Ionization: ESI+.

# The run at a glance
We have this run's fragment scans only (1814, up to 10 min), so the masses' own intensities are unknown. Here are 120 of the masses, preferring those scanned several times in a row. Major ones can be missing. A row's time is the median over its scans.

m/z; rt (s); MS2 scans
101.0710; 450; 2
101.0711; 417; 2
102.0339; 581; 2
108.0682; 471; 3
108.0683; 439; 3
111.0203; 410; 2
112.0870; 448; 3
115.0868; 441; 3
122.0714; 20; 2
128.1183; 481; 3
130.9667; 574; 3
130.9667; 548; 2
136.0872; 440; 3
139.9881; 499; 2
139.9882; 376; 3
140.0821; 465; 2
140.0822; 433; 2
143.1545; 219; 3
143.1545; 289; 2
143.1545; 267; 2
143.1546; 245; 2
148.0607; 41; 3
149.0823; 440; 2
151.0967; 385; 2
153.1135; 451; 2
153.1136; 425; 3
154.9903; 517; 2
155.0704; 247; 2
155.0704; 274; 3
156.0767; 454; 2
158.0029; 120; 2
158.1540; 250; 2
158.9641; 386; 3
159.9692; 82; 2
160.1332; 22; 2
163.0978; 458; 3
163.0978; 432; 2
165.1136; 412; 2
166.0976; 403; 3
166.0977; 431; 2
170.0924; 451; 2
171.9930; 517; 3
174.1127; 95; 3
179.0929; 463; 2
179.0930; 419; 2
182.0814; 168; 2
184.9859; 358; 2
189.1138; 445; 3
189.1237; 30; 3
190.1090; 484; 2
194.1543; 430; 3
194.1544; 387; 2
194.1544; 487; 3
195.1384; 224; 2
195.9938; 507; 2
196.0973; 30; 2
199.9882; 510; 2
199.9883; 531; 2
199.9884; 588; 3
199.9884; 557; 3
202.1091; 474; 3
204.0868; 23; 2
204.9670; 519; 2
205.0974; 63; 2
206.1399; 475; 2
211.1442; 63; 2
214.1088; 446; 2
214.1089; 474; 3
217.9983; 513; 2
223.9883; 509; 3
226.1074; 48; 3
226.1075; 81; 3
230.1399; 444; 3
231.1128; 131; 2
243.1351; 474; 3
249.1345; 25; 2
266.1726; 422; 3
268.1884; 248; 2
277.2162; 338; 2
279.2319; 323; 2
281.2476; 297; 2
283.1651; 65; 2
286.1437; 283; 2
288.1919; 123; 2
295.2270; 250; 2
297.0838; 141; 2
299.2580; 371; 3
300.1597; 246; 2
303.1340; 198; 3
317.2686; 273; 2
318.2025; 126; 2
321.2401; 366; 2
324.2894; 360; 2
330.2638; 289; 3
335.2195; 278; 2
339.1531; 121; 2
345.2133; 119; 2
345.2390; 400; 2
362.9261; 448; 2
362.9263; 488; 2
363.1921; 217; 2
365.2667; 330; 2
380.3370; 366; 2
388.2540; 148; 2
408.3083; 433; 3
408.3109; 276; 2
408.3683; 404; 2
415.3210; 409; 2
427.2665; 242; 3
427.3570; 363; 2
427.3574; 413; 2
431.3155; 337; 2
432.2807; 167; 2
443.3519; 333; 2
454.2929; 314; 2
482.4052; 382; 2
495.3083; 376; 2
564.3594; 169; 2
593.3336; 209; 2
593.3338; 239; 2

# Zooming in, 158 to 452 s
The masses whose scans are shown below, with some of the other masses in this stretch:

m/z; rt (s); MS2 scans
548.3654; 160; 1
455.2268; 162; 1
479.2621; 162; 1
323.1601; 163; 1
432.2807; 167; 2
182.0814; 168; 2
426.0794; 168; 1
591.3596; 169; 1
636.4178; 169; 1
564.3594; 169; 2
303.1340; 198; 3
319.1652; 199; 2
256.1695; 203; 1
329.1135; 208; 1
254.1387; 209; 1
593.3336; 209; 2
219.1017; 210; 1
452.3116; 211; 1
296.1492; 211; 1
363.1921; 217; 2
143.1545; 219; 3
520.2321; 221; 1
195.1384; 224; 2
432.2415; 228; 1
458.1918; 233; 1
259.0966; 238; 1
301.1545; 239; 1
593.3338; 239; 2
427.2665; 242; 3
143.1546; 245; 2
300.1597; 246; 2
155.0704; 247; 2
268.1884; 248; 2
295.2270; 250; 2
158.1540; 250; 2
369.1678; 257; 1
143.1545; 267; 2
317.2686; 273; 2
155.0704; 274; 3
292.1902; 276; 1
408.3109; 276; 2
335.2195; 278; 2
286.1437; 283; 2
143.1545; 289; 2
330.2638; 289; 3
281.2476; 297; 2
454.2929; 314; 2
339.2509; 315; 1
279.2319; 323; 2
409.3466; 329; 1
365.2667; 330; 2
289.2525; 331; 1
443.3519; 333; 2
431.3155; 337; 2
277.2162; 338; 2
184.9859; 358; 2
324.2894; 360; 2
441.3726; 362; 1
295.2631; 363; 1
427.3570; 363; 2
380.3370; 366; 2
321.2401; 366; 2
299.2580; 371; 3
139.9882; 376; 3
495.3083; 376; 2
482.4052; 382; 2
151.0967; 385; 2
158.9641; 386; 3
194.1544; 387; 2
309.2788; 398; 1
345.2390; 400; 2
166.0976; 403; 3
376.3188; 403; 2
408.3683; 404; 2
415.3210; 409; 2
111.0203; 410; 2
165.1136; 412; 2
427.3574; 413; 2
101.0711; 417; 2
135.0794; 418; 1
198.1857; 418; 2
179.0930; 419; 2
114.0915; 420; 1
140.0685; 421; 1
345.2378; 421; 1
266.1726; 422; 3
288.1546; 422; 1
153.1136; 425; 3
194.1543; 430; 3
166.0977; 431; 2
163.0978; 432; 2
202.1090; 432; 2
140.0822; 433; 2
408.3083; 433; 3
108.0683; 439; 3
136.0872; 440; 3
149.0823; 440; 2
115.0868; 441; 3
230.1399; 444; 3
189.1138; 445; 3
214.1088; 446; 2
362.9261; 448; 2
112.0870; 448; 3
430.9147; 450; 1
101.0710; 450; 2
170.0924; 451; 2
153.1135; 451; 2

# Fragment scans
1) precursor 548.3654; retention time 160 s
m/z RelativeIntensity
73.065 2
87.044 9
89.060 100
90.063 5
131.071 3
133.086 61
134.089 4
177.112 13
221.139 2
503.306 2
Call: Ion C24H54NO12+, likely [M+NH4]+ of C24H50O12; structure open. Estimated probability 0.94.
Annotated peaks:
  87.044 C4H7O2+
  89.060 C4H9O2+
  133.086 C6H13O3+
  177.112 C8H17O4+
Structure candidates for C24H50O12 [M+NH4]+, most likely first:
  CCOCCOCCOCCOCCOCCOCCOCCOCCOCCOCCOCCO (in silico), p=0.13
  not listed, p=0.87

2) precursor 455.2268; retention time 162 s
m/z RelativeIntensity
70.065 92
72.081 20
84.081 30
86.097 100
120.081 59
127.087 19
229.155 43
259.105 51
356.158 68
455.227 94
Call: Ion C22H32N4NaO5+, likely [M+Na]+ of C22H32N4O5; structure open. Estimated probability 0.92. Likely class: Polypeptides. This ion alone may not settle the call.
Annotated peaks:
  70.065 C4H8N+
  72.081 C4H10N+
  84.081 C5H10N+
  86.097 C5H12N+
  120.081 C8H10N+
  127.087 C6H11N2O+
  229.155 C11H21N2O3+
  259.105 C12H16N2NaO3+
  356.158 C17H23N3NaO4+ (loss of C5H9NO)
  455.227 precursor

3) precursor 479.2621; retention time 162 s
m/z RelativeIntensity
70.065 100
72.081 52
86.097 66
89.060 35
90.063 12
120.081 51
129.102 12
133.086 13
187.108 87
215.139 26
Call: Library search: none. No confident formula. By mass alone: 133.086 C6H13O3+, 129.102 C6H13N2O+, 120.081 C8H10N+, 89.060 C4H9O2+, 86.097 C5H12N+, 72.081 C4H10N+, 70.065 C4H8N+.

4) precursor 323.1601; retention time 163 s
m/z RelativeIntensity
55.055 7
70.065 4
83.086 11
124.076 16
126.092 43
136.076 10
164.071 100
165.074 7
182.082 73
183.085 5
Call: The ion is C16H23N2O5+. This ion alone may not settle the call. Estimated probability 0.94.
Annotated peaks:
  55.055 C4H7+
  70.065 C4H8N+
  83.086 C6H11+
  124.076 C7H10NO+
  126.092 C7H12NO+
  136.076 C8H10NO+
  164.071 C9H10NO2+
  182.082 C9H12NO3+

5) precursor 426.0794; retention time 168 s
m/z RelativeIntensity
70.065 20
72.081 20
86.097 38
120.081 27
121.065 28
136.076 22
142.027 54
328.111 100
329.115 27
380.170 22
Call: Ion C17H20N3O6S2+, likely [M+H]+ of C17H19N3O6S2; structure open. This scan alone may not settle the call. Estimated probability 0.88.
Annotated peaks:
  70.065 C4H8N+
  72.081 C4H10N+
  86.097 C5H12N+
  120.081 C8H10N+
  121.065 C8H9O+
  136.076 C8H10NO+
  142.027 C6H6O4+•
  328.111 C17H18N3O2S+ (loss of H2O4S)

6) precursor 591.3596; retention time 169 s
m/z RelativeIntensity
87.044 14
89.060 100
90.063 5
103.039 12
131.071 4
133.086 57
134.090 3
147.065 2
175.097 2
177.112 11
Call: C26H54O14, seen as [M+H]+. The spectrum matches HO-PEG13-OH, OCCOCCOCCOCCOCCOCCOCCOCCOCCOCCOCCOCCOCCO (MSI level 2).
Annotated peaks:
  87.044 C4H7O2+
  89.060 C4H9O2+
  131.071 C6H11O3+
  133.086 C6H13O3+
  175.097 C8H15O4+
  177.112 C8H17O4+

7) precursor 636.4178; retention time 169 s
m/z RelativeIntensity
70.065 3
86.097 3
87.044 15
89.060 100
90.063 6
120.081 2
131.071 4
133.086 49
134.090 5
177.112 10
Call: Ion C28H62NO14+, likely [M+NH4]+ of C28H58O14; structure open. Estimated probability 0.94.
Annotated peaks:
  87.044 C4H7O2+
  89.060 C4H9O2+
  131.071 C6H11O3+
  133.086 C6H13O3+
  177.112 C8H17O4+
Structure candidates for C28H58O14 [M+NH4]+, most likely first:
  CCOCCOCCOCCOCCOCCOCCOCCOCCOCCOCCOCCOCCOCCO, p=0.19
  OCCOCCOCCOCCOCCOCCOCCCCOCCOCCOCCOCCOCCOCCO (in silico), p=0.13
  not listed, p=0.68

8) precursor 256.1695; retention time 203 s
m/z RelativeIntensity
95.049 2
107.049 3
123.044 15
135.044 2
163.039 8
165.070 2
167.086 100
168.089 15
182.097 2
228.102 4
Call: The ion is C17H22NO+. Estimated probability 0.99.
Annotated peaks:
  167.086 C13H11+ (loss of C4H11NO)

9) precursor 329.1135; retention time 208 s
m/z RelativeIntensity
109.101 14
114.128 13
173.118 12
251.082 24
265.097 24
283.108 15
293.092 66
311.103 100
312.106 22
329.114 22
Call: Ion C17H17N2O5+, likely [M+H]+ of C17H16N2O5; structure open. Estimated probability 0.79.
Annotated peaks:
  251.082 C15H11N2O2+ (loss of C2H6O3)
  265.097 C16H13N2O2+ (loss of CH2O2 + H2O)
  283.108 C16H15N2O3+ (loss of CH2O2)
  293.092 C17H13N2O3+ (loss of 2 H2O)
  311.103 C17H15N2O4+ (loss of H2O)
  329.114 precursor

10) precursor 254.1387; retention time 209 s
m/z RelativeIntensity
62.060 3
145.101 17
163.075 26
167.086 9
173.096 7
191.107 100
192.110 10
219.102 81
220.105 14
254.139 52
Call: Best structure, with high confidence: Ibuprofen carboxy acid, CC(Cc1ccc(C(C)C(=O)O)cc1)C(=O)O (C13H16O4, [M+NH4]+). Estimated probability 0.91.
Annotated peaks:
  145.101 C11H13+
  163.075 C10H11O2+ (loss of C3H9NO2)
  173.096 C12H13O+
  191.107 C12H15O2+ (loss of CH5NO2)
  219.102 C13H15O3+ (loss of H2O + NH3)
  254.139 precursor
Structure candidates for C13H16O4 [M+NH4]+, most likely first:
  Ibuprofen carboxy acid, CC(Cc1ccc(C(C)C(=O)O)cc1)C(=O)O, p=0.91
  not listed, p=0.09

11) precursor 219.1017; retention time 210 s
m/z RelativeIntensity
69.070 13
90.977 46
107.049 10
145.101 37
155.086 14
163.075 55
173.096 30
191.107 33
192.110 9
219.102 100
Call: Appears at about the same time as scan 10, and the two masses fit one molecule, C13H16O4, as [M+NH4]+ there and [M+H-H2O]+ here. So this ion is probably C13H15O3+.
Annotated peaks:
  69.070 C5H9+
  107.049 C7H7O+
  145.101 C11H13+ (loss of C2H2O3)
  155.086 C12H11+ (loss of CH2O2 + H2O)
  163.075 C10H11O2+ (loss of C3H4O)
  173.096 C12H13O+ (loss of CH2O2)
  191.107 C12H15O2+ (loss of CO)
  219.102 precursor

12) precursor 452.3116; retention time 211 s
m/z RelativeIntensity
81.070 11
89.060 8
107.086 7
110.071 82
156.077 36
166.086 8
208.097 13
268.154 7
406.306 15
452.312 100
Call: Best ion formula, uncertain: C24H42N3O5+. Estimated probability 0.75.
Annotated peaks:
  81.070 C6H9+
  107.086 C8H11+
  110.071 C5H8N3+
  156.077 C6H10N3O2+
  166.086 C9H12NO2+
  208.097 C11H14NO3+
  268.154 C14H22NO4+
  406.306 C23H40N3O3+ (loss of CH2O2)
  452.312 precursor
Structure candidates for C24H41N3O5 [M+H]+, most likely first:
  O=C(O)CCCCCCCCCCCCCCCCC(=O)NC(Cc1cnc[nH]1)C(=O)O (in silico), p=0.22
  not listed, p=0.78

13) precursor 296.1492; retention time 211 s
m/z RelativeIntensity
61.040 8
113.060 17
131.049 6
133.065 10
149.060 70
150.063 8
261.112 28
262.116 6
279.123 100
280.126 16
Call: Ion C15H22NO5+, likely [M+NH4]+ of C15H18O5; structure open. Estimated probability 0.97.
Annotated peaks:
  113.060 C6H9O2+
  131.049 C9H7O+
  133.065 C9H9O+
  149.060 C9H9O2+
  261.112 C15H17O4+ (loss of H2O + NH3)
  279.123 C15H19O5+ (loss of NH3)
Structure candidates for C15H18O5 [M+NH4]+, most likely first:
  CC(CC(=O)CC(C)c1ccc(C(=O)O)cc1)C(=O)O (in silico), p=0.12
  not listed, p=0.88

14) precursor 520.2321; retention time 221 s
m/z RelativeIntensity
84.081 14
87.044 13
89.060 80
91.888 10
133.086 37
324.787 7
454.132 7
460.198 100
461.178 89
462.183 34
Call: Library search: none. No confident formula. By mass alone: 133.086 C6H13O3+, 89.060 C4H9O2+, 87.044 C4H7O2+, 84.081 C5H10N+.

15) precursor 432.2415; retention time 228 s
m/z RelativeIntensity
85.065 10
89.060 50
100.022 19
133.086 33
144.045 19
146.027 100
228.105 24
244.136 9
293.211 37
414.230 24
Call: Best ion formula, uncertain: C21H38NO6S+. Estimated probability 0.81.
Annotated peaks:
  85.065 C5H9O+
  100.022 C4H6NS+
  144.045 C9H6NO+
  146.027 C5H8NO2S+
  228.105 C11H18NO2S+
  244.136 C12H22NO2S+
  293.211 C18H29O3+
  414.230 C21H36NO5S+ (loss of H2O)

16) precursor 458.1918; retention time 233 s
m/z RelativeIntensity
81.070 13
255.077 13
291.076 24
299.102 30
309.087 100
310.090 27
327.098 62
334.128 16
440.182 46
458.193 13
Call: Ion C23H28N3O7+, likely [M+H]+ of C23H27N3O7; structure open. Estimated probability 0.92.
Annotated peaks:
  81.070 C6H9+
  255.077 C14H11N2O3+
  299.102 C16H15N2O4+
  309.087 C17H13N2O4+
  327.098 C17H15N2O5+
  334.128 C17H20NO6+
  440.182 C23H26N3O6+ (loss of H2O)
  458.193 precursor

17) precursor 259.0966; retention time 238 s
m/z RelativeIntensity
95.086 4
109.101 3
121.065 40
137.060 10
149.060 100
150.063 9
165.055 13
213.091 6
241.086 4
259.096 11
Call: The ion is C15H15O4+. Estimated probability 1.00.
Annotated peaks:
  121.065 C8H9O+
  137.060 C8H9O2+
  149.060 C9H9O2+
  165.055 C9H9O3+ (loss of C6H6O)
  213.091 C14H13O2+ (loss of CH2O2)
  259.096 precursor

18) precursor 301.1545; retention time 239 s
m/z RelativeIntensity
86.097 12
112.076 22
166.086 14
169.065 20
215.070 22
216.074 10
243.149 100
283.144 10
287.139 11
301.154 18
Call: The ion is C17H21N2O3+. Estimated probability 0.92.
Annotated peaks:
  86.097 C5H12N+
  112.076 C6H10NO+
  166.086 C9H12NO2+
  169.065 C12H9O+
  215.070 C13H11O3+ (loss of C4H10N2)
  243.149 C15H19N2O+ (loss of C2H2O2)
  283.144 C17H19N2O2+ (loss of H2O)
  287.139 C16H19N2O3+ (loss of CH2)
  301.154 precursor

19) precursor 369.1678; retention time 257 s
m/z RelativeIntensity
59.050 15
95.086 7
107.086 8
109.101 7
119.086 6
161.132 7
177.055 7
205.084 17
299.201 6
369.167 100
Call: Best ion formula, uncertain: C20H26NaO5+. Estimated probability 0.53.
Annotated peaks:
  59.050 C3H7O+
  95.086 C7H11+
  107.086 C8H11+
  109.101 C8H13+
  119.086 C9H11+
  161.132 C12H17+
  177.055 C10H9O3+
  205.084 C10H14NaO3+
  369.167 precursor

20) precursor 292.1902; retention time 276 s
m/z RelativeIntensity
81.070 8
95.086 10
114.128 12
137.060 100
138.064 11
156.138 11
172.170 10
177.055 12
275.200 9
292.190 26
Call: Best ion formula, uncertain: C17H26NO3+. Estimated probability 0.76.
Annotated peaks:
  81.070 C6H9+
  95.086 C7H11+
  114.128 C7H16N+
  137.060 C8H9O2+
  156.138 C9H18NO+
  172.170 C10H22NO+
  177.055 C10H9O3+
  292.190 precursor

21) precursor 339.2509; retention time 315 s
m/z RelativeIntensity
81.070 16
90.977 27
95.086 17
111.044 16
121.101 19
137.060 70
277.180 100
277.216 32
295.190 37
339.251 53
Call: Best ion formula, uncertain: C18H36NaO4+. This scan alone may not settle the call.

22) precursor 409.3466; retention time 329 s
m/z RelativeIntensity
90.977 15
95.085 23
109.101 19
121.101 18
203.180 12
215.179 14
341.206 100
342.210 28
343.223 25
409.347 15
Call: Best ion formula, uncertain: C29H45O+. The call may need more than this one scan. Much of the strong signal is not assigned to this ion.

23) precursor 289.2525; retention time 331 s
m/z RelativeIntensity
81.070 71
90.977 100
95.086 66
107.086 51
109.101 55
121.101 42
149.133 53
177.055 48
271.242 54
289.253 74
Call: The ion is C20H33O+. Estimated probability 1.00.
Annotated peaks:
  81.070 C6H9+
  95.086 C7H11+
  107.086 C8H11+
  109.101 C8H13+
  121.101 C9H13+
  149.133 C11H17+
  271.242 C20H31+ (loss of H2O)
  289.253 precursor

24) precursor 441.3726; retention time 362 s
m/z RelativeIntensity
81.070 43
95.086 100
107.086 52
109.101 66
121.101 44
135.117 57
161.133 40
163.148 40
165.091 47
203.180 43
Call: The ion is C30H49O2+. Estimated probability 1.00. Likely class: Prenol lipids.
Annotated peaks:
  81.070 C6H9+
  95.086 C7H11+
  107.086 C8H11+
  109.101 C8H13+
  121.101 C9H13+
  135.117 C10H15+
  161.133 C12H17+
  163.148 C12H19+
  165.091 C10H13O2+
  203.180 C15H23+

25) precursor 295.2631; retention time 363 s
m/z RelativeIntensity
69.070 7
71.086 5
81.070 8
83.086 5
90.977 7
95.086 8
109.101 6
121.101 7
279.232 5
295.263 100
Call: The ion is C19H35O2+. Estimated probability 0.98.
Annotated peaks:
  69.070 C5H9+
  71.086 C5H11+
  81.070 C6H9+
  83.086 C6H11+
  95.086 C7H11+
  109.101 C8H13+
  121.101 C9H13+
  279.232 C18H31O2+ (loss of CH4)
  295.263 precursor

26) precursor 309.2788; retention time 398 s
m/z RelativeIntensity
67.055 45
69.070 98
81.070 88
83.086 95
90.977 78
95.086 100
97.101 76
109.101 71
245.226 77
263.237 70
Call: The ion is C20H37O2+. Estimated probability 1.00. Likely class: Fatty Acyls.
Annotated peaks:
  67.055 C5H7+
  69.070 C5H9+
  81.070 C6H9+
  83.086 C6H11+
  95.086 C7H11+
  97.101 C7H13+
  109.101 C8H13+
  245.226 C18H29+
  263.237 C18H31O+ (loss of C2H6O)

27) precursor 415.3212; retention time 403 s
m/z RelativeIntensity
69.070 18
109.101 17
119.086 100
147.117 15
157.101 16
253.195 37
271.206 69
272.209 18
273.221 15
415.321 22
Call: [M+H]+ of C27H42O3; best candidate, uncertain: diosgenin, CC1CCC2(OC1)OC1CC3C4CC=C5CC(O)CCC5(C)C4CCC3(C)C1C2C. Estimated probability 0.59.
Annotated peaks:
  69.070 C5H9+
  109.101 C8H13+
  119.086 C9H11+
  147.117 C11H15+
  157.101 C12H13+
  253.195 C19H25+
  271.206 C19H27O+
  273.221 C19H29O+
  415.321 precursor
Structure candidates for C27H42O3 [M+H]+, most likely first:
  diosgenin, CC1CCC2(OC1)OC1CC3C4CC=C5CC(O)CCC5(C)C4CCC3(C)C1C2C, p=0.59
  CC1CCC2(OC1)OC1CC3C4CC(O)C5CC=CCC5(C)C4CCC3(C)C1C2C, p=0.09
  CC1CCC2(OC1)OC1CC3C4CC=C5CC(O)CCC5(C)C4CCC3C1(C)C2C, p=0.06
  CC1CCC2(OC1)OC1C(O)C3C4CCC5CC=CCC5(C)C4CCC3(C)C1C2C, p=0.04
  not listed, p=0.22

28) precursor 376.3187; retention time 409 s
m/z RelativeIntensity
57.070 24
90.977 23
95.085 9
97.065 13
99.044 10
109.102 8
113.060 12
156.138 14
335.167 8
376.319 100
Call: The ion is C22H43NNaO2+. This ion alone may not settle the call. Estimated probability 0.97.
Annotated peaks:
  57.070 C4H9+
  95.085 C7H11+
  97.065 C6H9O+
  99.044 C5H7O2+
  109.102 C8H13+
  113.060 C6H9O2+
  156.138 C9H18NO+
  376.319 precursor

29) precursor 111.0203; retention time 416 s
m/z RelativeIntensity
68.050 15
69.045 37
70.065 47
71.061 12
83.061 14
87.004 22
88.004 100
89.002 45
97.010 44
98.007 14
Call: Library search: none. No confident formula.

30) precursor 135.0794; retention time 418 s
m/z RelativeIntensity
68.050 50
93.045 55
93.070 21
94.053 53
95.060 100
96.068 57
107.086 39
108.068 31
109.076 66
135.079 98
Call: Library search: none. No confident formula. Precursor loses HCN to 108.068, CO to 107.086, C2H2O to 93.070. By mass alone: 107.086 C8H11+, 95.060 C5H7N2+, 93.070 C7H9+, 93.045 C5H5N2+, 68.050 C4H6N+.

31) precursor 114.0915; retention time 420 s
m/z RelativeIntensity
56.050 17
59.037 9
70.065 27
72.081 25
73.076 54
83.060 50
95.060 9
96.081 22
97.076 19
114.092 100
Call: Ion C6H12NO+, likely [M+H]+ of C6H11NO; structure open.

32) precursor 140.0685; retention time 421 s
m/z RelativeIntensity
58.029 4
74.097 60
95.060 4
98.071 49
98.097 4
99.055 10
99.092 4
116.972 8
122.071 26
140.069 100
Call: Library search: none. No confident formula. By mass alone: 99.055 C4H7N2O+, 98.071 C4H8N3+, 95.060 C5H7N2+, 58.029 C2H4NO+.

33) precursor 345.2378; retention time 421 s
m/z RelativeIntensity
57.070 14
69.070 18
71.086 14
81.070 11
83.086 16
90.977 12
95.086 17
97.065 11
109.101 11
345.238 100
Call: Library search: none. Tentative formulas, best first: C17H33N2O5+ 0.18. By mass alone: 109.101 C8H13+, 97.065 C6H9O+, 95.086 C7H11+, 83.086 C6H11+, 81.070 C6H9+, 71.086 C5H11+, 69.070 C5H9+, 57.070 C4H9+.

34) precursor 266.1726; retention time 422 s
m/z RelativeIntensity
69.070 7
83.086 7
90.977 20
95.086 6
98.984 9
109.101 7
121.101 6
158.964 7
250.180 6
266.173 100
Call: The ion is C13H25NNaO3+. This ion alone may not settle the call. Estimated probability 0.94.
Annotated peaks:
  69.070 C5H9+
  83.086 C6H11+
  95.086 C7H11+
  109.101 C8H13+
  121.101 C9H13+
  266.173 precursor

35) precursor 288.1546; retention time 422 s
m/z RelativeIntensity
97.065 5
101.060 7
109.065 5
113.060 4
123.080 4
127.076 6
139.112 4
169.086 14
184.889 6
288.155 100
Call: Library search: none. No confident formula. By mass alone: 169.086 C9H13O3+, 127.076 C7H11O2+, 123.080 C8H11O+, 113.060 C6H9O2+, 109.065 C7H9O+, 101.060 C5H9O2+, 97.065 C6H9O+.

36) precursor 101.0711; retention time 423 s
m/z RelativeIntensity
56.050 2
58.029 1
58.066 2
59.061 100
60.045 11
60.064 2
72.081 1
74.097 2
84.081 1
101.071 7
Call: Ion C4H9N2O+, likely [M+H]+ of C4H8N2O; structure open. Estimated probability 0.80.
Annotated peaks:
  59.061 C2H7N2+ (loss of C2H2O)
  60.045 C2H6NO+ (loss of C2H3N)
  101.071 precursor

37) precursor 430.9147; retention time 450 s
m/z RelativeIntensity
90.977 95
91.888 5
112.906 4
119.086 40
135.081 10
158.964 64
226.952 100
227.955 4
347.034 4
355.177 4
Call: Likely salt cluster ion. Estimated probability 0.84.

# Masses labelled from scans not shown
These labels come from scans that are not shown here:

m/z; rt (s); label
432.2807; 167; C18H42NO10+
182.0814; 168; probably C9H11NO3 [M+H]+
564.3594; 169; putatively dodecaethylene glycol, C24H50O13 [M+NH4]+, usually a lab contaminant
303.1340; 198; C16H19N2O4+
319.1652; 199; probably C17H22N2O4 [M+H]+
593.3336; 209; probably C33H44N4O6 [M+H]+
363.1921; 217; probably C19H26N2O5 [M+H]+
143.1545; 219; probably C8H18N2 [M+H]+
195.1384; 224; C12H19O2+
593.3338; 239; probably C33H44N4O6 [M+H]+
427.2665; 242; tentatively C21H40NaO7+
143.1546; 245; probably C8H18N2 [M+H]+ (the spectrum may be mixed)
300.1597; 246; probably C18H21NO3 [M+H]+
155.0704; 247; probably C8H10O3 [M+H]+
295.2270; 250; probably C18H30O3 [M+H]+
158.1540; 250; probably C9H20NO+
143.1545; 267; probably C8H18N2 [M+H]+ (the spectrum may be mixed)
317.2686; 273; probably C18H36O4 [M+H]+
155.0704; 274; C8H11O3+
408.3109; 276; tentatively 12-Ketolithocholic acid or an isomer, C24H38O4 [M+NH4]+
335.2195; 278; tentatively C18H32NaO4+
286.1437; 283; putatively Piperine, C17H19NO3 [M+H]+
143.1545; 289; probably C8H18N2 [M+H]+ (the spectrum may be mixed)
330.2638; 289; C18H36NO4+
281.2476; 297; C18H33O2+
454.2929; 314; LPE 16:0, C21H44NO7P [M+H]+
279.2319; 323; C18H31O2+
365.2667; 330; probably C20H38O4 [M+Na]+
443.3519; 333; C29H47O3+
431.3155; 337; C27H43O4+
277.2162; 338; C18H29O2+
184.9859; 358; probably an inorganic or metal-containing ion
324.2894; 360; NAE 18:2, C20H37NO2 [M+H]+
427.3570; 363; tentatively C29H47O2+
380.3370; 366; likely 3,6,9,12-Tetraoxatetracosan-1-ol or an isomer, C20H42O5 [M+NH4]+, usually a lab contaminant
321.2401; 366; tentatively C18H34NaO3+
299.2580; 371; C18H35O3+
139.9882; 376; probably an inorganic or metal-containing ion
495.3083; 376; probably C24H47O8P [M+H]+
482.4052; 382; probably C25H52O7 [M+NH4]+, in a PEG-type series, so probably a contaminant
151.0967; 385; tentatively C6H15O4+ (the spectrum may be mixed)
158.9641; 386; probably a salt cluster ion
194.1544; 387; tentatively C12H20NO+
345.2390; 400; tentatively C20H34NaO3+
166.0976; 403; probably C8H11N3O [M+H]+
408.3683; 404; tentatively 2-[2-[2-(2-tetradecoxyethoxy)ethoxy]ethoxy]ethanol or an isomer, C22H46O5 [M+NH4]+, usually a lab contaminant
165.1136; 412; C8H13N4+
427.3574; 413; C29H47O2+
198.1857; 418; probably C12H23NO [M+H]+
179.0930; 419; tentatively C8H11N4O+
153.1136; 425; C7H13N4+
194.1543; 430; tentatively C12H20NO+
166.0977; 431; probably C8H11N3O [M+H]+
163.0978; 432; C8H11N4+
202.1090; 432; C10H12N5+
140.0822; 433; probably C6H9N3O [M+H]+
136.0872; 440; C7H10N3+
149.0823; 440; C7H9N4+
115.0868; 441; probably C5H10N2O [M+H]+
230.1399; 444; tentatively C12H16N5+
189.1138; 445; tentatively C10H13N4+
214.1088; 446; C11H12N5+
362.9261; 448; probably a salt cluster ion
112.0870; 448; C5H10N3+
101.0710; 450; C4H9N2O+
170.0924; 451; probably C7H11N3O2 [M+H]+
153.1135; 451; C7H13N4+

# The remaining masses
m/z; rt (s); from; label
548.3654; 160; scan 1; probably C24H50O12 [M+NH4]+, in a PEG-type series, so probably a contaminant
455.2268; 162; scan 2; probably C22H32N4O5 [M+Na]+
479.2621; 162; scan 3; unknown
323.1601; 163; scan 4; probably C16H23N2O5+
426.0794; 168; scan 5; probably C17H19N3O6S2 [M+H]+
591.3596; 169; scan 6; putatively HO-PEG13-OH, C26H54O14 [M+H]+, usually a lab contaminant
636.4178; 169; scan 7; probably C28H58O14 [M+NH4]+, in a PEG-type series, so probably a contaminant
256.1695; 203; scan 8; C17H22NO+
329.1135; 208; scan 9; probably C17H16N2O5 [M+H]+
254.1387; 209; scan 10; Ibuprofen carboxy acid, C13H16O4 [M+NH4]+
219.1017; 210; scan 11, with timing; probably [M+H-H2O]+ of the molecule that gives 254.1387 (Ibuprofen carboxy acid)
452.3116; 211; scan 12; tentatively C24H42N3O5+
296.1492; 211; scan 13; probably C15H18O5 [M+NH4]+
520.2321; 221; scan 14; unknown
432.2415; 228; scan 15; tentatively C21H38NO6S+
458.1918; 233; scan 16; probably C23H27N3O7 [M+H]+
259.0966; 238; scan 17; C15H15O4+
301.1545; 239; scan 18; C17H21N2O3+
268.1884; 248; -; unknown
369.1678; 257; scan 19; tentatively C20H26NaO5+
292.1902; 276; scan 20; tentatively C17H26NO3+
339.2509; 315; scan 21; tentatively C18H36NaO4+
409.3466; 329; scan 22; tentatively C29H45O+ (the spectrum may be mixed)
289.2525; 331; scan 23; C20H33O+
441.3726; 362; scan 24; C30H49O2+
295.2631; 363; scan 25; C19H35O2+
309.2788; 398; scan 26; C20H37O2+
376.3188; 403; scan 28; probably C22H43NNaO2+
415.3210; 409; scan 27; tentatively diosgenin, C27H42O3 [M+H]+
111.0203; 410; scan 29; unknown
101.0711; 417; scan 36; probably C4H8N2O [M+H]+
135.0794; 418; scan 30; unknown
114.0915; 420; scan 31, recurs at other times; probably C6H11NO [M+H]+ (perhaps background, or a peak's tail)
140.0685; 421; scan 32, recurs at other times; unknown (perhaps background, or a peak's tail)
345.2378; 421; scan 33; unknown
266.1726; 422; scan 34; probably C13H25NNaO3+
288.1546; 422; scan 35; unknown
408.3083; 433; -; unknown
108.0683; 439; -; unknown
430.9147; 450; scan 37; probably a salt cluster ion

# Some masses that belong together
- At 209 s, 2 masses probably come from one molecule, Ibuprofen carboxy acid (C13H16O4): 254.1387 [M+NH4]+ and 219.1017 [M+H-H2O]+.